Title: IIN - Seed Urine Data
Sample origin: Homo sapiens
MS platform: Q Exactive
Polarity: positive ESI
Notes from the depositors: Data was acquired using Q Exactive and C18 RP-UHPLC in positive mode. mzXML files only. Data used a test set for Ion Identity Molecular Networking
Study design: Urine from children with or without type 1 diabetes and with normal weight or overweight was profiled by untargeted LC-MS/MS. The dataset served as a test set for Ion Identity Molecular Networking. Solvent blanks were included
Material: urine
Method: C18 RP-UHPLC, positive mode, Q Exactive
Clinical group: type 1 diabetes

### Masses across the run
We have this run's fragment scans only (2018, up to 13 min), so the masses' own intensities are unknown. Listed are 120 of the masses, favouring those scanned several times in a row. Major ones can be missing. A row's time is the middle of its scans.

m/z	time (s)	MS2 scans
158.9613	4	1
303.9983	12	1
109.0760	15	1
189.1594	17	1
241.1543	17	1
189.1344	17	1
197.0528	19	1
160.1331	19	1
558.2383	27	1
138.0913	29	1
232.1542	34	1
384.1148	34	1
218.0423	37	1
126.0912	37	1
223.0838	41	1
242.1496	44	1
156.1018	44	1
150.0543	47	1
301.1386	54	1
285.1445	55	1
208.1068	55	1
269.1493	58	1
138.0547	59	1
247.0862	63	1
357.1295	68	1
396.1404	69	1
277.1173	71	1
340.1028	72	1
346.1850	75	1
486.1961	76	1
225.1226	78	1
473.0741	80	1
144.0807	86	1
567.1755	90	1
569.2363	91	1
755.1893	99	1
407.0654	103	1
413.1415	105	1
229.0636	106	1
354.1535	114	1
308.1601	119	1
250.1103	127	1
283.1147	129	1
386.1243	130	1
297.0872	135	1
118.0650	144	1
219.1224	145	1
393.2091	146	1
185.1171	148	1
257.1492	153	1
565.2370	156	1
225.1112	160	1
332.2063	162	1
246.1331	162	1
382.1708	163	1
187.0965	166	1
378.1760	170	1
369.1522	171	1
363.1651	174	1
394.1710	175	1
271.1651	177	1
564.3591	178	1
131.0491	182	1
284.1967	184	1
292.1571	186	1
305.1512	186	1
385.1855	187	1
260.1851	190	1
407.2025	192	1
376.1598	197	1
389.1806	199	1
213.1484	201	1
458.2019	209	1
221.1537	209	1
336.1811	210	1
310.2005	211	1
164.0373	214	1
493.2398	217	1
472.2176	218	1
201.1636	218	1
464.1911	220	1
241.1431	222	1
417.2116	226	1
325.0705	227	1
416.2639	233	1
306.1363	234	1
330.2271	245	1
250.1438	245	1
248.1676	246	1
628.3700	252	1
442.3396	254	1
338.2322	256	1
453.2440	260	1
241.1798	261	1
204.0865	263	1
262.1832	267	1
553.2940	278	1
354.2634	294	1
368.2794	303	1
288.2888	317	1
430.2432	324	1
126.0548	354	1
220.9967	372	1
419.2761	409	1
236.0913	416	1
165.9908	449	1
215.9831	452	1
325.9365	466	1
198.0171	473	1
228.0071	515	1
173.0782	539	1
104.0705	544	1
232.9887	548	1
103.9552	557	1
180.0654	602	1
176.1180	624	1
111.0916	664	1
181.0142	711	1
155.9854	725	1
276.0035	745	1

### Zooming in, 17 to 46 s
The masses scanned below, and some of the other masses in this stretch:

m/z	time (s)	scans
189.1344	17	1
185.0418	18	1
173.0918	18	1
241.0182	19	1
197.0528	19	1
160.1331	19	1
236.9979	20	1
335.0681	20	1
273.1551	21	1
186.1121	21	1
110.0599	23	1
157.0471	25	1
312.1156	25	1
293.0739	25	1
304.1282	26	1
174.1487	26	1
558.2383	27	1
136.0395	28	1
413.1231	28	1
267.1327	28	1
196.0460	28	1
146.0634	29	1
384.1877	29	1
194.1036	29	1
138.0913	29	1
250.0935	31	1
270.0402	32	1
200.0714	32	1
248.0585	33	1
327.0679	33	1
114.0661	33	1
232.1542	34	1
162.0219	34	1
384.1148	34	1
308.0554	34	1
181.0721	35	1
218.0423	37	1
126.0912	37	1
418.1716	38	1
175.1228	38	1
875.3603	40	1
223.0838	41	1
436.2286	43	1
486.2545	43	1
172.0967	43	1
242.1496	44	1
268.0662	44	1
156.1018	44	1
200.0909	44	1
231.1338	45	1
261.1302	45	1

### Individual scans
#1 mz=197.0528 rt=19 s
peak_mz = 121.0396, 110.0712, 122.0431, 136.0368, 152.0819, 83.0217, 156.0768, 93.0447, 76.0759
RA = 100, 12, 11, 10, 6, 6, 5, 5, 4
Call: Tentative composition C6H10N2NaO4+. Another ion of the same compound would help confirm this.
Fragment ions: 76.0759 C3H10NO+; 93.0447 C5H5N2+; 121.0396 C6H5N2O+; 136.0368 C5H7NNaO2+

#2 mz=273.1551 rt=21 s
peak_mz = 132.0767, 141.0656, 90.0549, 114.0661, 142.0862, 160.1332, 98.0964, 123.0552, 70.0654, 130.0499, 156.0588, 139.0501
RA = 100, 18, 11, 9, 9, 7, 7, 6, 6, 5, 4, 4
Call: Ion formula C11H21N4O4+; adduct and structure open. Another ion of the same compound would help confirm this.
Fragment ions: 70.0654 C4H8N+; 90.0549 C3H8NO2+; 98.0964 C6H12N+; 114.0661 C4H8N3O+; 123.0552 C6H7N2O+; 130.0499 C5H8NO3+; 132.0767 C4H10N3O2+; 139.0501 C6H7N2O2+; 141.0656 C6H9N2O2+; 142.0862 C7H12NO2+; 160.1332 C8H18NO2+

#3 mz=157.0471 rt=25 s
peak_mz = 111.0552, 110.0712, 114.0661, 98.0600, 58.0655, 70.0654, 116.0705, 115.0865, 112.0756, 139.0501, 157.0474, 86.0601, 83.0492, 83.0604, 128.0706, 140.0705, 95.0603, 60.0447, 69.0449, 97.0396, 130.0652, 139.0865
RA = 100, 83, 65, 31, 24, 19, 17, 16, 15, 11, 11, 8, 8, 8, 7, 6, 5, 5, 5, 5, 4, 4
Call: Low-mass fragments fit 111.0552 C5H7N2O+, 83.0604 C4H7N2+.

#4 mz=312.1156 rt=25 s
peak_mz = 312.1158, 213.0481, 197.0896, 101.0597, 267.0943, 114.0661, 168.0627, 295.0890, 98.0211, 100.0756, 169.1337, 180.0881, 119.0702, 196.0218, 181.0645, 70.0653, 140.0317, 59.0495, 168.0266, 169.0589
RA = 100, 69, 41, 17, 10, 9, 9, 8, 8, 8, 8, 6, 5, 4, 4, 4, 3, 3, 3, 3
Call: C11H19N3NaO6+; most likely C11H19N3O6 as [M+Na]+. No structure assigned.
Fragment ions: 59.0495 C3H7O+; 70.0653 C4H8N+; 98.0211 C2H5NNaO2+; 100.0756 C5H10NO+; 101.0597 C5H9O2+; 114.0661 C4H8N3O+; 119.0702 C5H11O3+; 140.0317 C4H7NNaO3+; 168.0266 C5H7NNaO4+; 168.0627 C6H11NNaO3+; 169.0589 C5H10N2NaO3+; 169.1337 C9H17N2O+; 196.0218 C6H7NNaO5+; 197.0896 C7H14N2NaO3+; 213.0481 C6H10N2NaO5+; 267.0943 C10H16N2NaO5+; 295.0890 C11H16N2NaO6+; 312.1158 precursor

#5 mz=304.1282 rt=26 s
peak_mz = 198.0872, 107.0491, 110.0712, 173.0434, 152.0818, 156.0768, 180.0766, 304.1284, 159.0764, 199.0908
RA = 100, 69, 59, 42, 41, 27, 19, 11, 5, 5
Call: Low-mass fragments fit 159.0764 C6H11N2O3+, 156.0768 C6H10N3O2+, 152.0818 C7H10N3O+, 110.0712 C5H8N3+, 107.0491 C7H7O+. Often a marker: 110.0712 (histidine immonium); isomers are possible. Candidate ion formulas, none certain: C15H18N3O4+, score 0.25. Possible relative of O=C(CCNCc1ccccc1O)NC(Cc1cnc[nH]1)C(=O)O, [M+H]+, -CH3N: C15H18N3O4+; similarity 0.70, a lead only.

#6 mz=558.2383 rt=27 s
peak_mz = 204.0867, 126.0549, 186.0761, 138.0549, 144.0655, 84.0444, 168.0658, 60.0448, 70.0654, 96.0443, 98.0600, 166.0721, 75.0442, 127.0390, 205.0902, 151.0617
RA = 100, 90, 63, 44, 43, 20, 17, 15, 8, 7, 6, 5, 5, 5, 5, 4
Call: Ion formula C22H40NO15+; adduct and structure open. Class: Organooxygen compounds.
Fragment ions: 60.0448 C2H6NO+; 70.0654 C4H8N+; 75.0442 C3H7O2+; 84.0444 C4H6NO+; 96.0443 C5H6NO+; 98.0600 C5H8NO+; 126.0549 C6H8NO2+; 127.0390 C6H7O3+; 138.0549 C7H8NO2+; 144.0655 C6H10NO3+; 168.0658 C8H10NO3+; 186.0761 C8H12NO4+; 204.0867 C8H14NO5+

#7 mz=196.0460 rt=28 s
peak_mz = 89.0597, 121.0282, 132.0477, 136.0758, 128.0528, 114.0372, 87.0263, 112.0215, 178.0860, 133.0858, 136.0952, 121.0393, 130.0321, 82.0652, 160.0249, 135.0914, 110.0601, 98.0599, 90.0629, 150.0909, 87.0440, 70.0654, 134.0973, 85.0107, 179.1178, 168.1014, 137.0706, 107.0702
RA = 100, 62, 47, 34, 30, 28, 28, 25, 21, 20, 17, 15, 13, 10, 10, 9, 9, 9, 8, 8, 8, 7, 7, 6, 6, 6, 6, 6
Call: C6H14NO2S2+; most likely C6H13NO2S2 as [M+H]+. No structure assigned. A better scan would help confirm this.
Fragment ions: 70.0654 C4H8N+; 82.0652 C5H8N+; 85.0107 C4H5S+; 87.0263 C4H7S+; 87.0440 C4H7O2+; 89.0597 C4H9O2+; 98.0599 C5H8NO+; 110.0601 C6H8NO+; 112.0215 C5H6NS+; 114.0372 C5H8NS+; 128.0528 C6H10NS+; 130.0321 C5H8NOS+; 132.0477 C5H10NOS+; 160.0249 C6H10NS2+

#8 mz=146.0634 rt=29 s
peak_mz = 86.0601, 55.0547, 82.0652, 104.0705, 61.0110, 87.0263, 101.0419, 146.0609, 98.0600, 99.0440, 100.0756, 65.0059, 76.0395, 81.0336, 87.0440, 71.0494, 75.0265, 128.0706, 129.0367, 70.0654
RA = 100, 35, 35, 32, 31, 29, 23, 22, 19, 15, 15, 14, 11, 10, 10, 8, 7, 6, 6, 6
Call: Ion formula C6H12NOS+; adduct and structure open.
Fragment ions: 55.0547 C4H7+; 61.0110 C2H5S+; 65.0059 CH5OS+; 70.0654 C4H8N+; 71.0494 C4H7O+; 75.0265 C3H7S+; 81.0336 C5H5O+; 82.0652 C5H8N+; 86.0601 C4H8NO+; 87.0263 C4H7S+; 98.0600 C5H8NO+; 100.0756 C5H10NO+; 101.0419 C5H9S+; 129.0367 C6H9OS+

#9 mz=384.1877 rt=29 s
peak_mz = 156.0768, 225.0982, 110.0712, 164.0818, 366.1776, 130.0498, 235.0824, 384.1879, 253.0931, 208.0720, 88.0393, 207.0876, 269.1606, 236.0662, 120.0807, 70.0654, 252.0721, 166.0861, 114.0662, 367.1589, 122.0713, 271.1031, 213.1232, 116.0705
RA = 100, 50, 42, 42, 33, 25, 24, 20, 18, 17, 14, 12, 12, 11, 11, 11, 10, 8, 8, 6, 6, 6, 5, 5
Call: [M+H]+ of C16H25N5O6; a weak lead is CC(C)CC(NC(=O)C(Cc1cnc[nH]1)NC(=O)C(N)CC(=O)O)C(=O)O or something close to it.
Fragment ions: 70.0654 C4H8N+; 88.0393 C3H6NO2+; 110.0712 C5H8N3+; 114.0662 C4H8N3O+; 116.0705 C5H10NO2+; 120.0807 C8H10N+; 122.0713 C6H8N3+; 130.0498 C5H8NO3+; 156.0768 C6H10N3O2+; 164.0818 C8H10N3O+; 207.0876 C9H11N4O2+; 208.0720 C9H10N3O3+; 213.1232 C10H17N2O3+; 225.0982 C9H13N4O3+; 235.0824 C10H11N4O3+; 236.0662 C10H10N3O4+; 252.0721 C9H10N5O4+; 253.0931 C10H13N4O4+; 269.1606 C12H21N4O3+; 271.1031 C10H15N4O5+; 366.1776 C16H24N5O5+; 384.1879 precursor

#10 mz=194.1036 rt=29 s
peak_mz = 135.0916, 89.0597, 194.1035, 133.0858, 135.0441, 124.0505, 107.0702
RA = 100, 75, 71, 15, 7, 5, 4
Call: Tentative composition C8H12N5O+.

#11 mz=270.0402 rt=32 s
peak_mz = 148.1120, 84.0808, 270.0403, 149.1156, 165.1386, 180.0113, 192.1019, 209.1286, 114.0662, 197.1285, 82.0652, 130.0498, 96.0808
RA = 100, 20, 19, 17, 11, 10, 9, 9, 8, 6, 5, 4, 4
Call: Ion formula C9H13NNaO5S+; adduct and structure open. Another ion of the same compound would help confirm this. Some main peaks are unassigned, so the spectrum may be mixed.

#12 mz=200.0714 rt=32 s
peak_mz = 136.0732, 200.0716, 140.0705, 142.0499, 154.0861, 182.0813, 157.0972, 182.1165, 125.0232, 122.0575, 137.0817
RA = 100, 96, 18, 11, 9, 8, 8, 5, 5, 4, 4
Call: C7H15NNaO2S+; most likely C7H15NO2S as [M+Na]+. No structure assigned. Another ion of the same compound would help confirm this.
Fragment ions: 122.0575 C5H9NNaO+; 136.0732 C6H11NNaO+; 200.0716 precursor

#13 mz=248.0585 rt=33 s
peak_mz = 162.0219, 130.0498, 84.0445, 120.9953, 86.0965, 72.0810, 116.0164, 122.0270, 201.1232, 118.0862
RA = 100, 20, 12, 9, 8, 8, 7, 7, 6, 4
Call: C9H14NO5S+; most likely C9H13NO5S as [M+H]+. No structure assigned. Class: Carboxylic acids and derivatives.
Fragment ions: 72.0810 C4H10N+; 84.0445 C4H6NO+; 86.0965 C5H12N+; 116.0164 C4H6NOS+; 118.0862 C5H12NO2+; 120.9953 C3H5O3S+; 122.0270 C3H8NO2S+; 130.0498 C5H8NO3+; 162.0219 C5H8NO3S+

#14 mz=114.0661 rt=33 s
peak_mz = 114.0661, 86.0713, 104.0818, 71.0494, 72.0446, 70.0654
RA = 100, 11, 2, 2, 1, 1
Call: C4H8N3O+; most likely C4H7N3O as [M+H]+. No structure assigned.
Fragment ions: 72.0446 C3H6NO+; 86.0713 C3H8N3+; 114.0661 precursor
Structure candidates for C4H7N3O [M+H]+, most likely first: Creatinine, Cn1cc(O)nc1N (0.33); not listed (0.67)

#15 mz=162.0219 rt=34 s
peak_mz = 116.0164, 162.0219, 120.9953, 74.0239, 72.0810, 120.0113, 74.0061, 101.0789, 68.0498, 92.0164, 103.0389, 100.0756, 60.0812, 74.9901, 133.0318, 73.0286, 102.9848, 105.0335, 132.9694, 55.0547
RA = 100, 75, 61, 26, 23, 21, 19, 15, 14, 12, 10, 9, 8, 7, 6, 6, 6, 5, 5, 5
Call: Ion formula C5H8NO3S+; adduct and structure open.
Fragment ions: 55.0547 C4H7+; 68.0498 C4H6N+; 73.0286 C3H5O2+; 74.0061 C2H4NS+; 74.0239 C2H4NO2+; 74.9901 C2H3OS+; 92.0164 C2H6NOS+; 102.9848 C3H3O2S+; 103.0389 C4H7O3+; 116.0164 C4H6NOS+; 120.0113 C3H6NO2S+; 120.9953 C3H5O3S+; 162.0219 precursor

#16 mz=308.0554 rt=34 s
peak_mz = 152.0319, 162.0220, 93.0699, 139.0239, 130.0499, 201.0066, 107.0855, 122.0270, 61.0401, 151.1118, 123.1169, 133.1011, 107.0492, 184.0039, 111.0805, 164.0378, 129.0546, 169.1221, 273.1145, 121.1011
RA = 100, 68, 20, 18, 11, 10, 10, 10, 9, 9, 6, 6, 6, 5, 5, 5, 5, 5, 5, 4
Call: Low-mass fragments fit 130.0499 C5H8NO3+, 107.0855 C8H11+, 107.0492 C7H7O+, 93.0699 C7H9+.

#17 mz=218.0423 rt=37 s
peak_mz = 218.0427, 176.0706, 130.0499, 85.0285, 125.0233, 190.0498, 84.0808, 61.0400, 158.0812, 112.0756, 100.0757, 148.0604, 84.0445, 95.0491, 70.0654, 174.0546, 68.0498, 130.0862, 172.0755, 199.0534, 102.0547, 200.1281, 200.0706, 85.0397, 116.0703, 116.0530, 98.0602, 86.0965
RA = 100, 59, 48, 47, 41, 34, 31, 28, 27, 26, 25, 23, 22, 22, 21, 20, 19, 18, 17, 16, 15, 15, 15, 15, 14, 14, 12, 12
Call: Tentative composition C9H9NNaO4+. Another ion of the same compound would help confirm this.

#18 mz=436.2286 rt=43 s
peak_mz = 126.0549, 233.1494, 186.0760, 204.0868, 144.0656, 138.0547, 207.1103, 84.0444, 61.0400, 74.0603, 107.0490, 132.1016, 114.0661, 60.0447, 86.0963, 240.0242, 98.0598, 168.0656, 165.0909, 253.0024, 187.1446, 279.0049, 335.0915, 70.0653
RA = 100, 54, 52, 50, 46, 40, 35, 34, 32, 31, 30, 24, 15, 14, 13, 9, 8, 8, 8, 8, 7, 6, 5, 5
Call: C18H34N3O9+; most likely C18H33N3O9 as [M+H]+. No structure assigned. Class: Organooxygen compounds.
Fragment ions: 60.0447 C2H6NO+; 70.0653 C4H8N+; 74.0603 C3H8NO+; 84.0444 C4H6NO+; 86.0963 C5H12N+; 98.0598 C5H8NO+; 107.0490 C7H7O+; 114.0661 C4H8N3O+; 126.0549 C6H8NO2+; 132.1016 C6H14NO2+; 138.0547 C7H8NO2+; 144.0656 C6H10NO3+; 165.0909 C10H13O2+; 168.0656 C8H10NO3+; 186.0760 C8H12NO4+; 187.1446 C9H19N2O2+; 204.0868 C8H14NO5+; 233.1494 C10H21N2O4+
Structure candidates for C18H33N3O9 [M+H]+, most likely first: CC(=O)NC1C(OC(C)C(N)C(=O)NC(CC(C)C)C(=O)O)OC(CO)C(O)C1O (in silico) (0.10); CCC(C)C(NC(=O)C(N)C(C)OC1OC(CO)C(O)C(O)C1NC(C)=O)C(=O)O (in silico) (0.06); not listed (0.84)

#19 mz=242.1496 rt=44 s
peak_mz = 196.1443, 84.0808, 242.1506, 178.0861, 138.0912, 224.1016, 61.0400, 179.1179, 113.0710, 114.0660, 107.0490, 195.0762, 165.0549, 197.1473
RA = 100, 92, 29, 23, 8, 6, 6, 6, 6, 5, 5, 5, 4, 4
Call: C11H20N3O3+; most likely C11H19N3O3 as [M+H]+. No structure assigned.
Fragment ions: 84.0808 C5H10N+; 107.0490 C7H7O+; 113.0710 C5H9N2O+; 114.0660 C4H8N3O+; 138.0912 C8H12NO+; 178.0861 C10H12NO2+; 179.1179 C10H15N2O+; 196.1443 C10H18N3O+; 242.1506 precursor
Structure candidates for C11H19N3O3 [M+H]+, most likely first: N6-[(2R)-3,4-Dihydro-2H-pyrrol-2-ylcarbonyl]-lysine, NC(CCCCNC(=O)C1CCC=N1)C(=O)O (0.33); 2-amino-6-[[(2S)-2-aminopent-4-ynoyl]amino]hexanoic acid, C#CCC(N)C(=O)NCCCCC(N)C(=O)O (0.05); not listed (0.62)

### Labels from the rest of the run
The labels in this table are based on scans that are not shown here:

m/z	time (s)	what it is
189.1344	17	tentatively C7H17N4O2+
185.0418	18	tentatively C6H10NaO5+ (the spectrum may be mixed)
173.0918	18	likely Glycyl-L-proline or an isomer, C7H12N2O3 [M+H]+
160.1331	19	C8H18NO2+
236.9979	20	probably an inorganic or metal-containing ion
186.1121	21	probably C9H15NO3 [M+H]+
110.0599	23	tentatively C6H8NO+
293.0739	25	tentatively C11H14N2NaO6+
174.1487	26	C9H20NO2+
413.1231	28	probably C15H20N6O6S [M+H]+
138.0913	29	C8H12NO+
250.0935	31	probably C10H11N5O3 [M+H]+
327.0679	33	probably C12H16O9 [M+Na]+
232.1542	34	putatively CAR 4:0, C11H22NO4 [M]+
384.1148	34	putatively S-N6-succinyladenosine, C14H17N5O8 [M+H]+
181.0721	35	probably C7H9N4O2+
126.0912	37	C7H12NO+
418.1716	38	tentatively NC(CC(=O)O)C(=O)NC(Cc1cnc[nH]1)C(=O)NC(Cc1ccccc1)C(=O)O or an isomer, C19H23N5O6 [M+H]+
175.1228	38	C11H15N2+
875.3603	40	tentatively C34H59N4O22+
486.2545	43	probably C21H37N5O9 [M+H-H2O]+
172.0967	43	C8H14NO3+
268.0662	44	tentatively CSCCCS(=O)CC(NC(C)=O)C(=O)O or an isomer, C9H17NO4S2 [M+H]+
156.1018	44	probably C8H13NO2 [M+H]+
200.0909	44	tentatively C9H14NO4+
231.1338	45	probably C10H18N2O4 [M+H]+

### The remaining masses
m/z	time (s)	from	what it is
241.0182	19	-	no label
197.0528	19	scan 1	tentatively C6H10N2NaO4+
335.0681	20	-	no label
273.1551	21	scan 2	probably C11H21N4O4+
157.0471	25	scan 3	no label
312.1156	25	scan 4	probably C11H19N3O6 [M+Na]+
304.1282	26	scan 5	no label
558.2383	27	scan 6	C22H40NO15+
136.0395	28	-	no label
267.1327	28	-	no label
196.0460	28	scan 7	probably C6H13NO2S2 [M+H]+
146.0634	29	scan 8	C6H12NOS+
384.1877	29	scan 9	tentatively CC(C)CC(NC(=O)C(Cc1cnc[nH]1)NC(=O)C(N)CC(=O)O)C(=O)O or an isomer, C16H25N5O6 [M+H]+
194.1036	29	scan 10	tentatively C8H12N5O+
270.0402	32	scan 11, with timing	probably [M+Na]+ of the molecule that gives 248.0585 (C9H13NO5S)
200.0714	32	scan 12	probably C7H15NO2S [M+Na]+
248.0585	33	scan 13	probably C9H13NO5S [M+H]+
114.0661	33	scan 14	probably C4H7N3O [M+H]+
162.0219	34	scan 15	C5H8NO3S+
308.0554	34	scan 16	no label
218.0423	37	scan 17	tentatively C9H9NNaO4+
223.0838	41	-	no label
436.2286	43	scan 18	probably C18H33N3O9 [M+H]+
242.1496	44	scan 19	probably C11H19N3O3 [M+H]+
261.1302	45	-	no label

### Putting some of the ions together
- At 33 s, 2 masses probably come from one molecule, C9H13NO5S: 248.0585 [M+H]+ and 270.0402 [M+Na]+.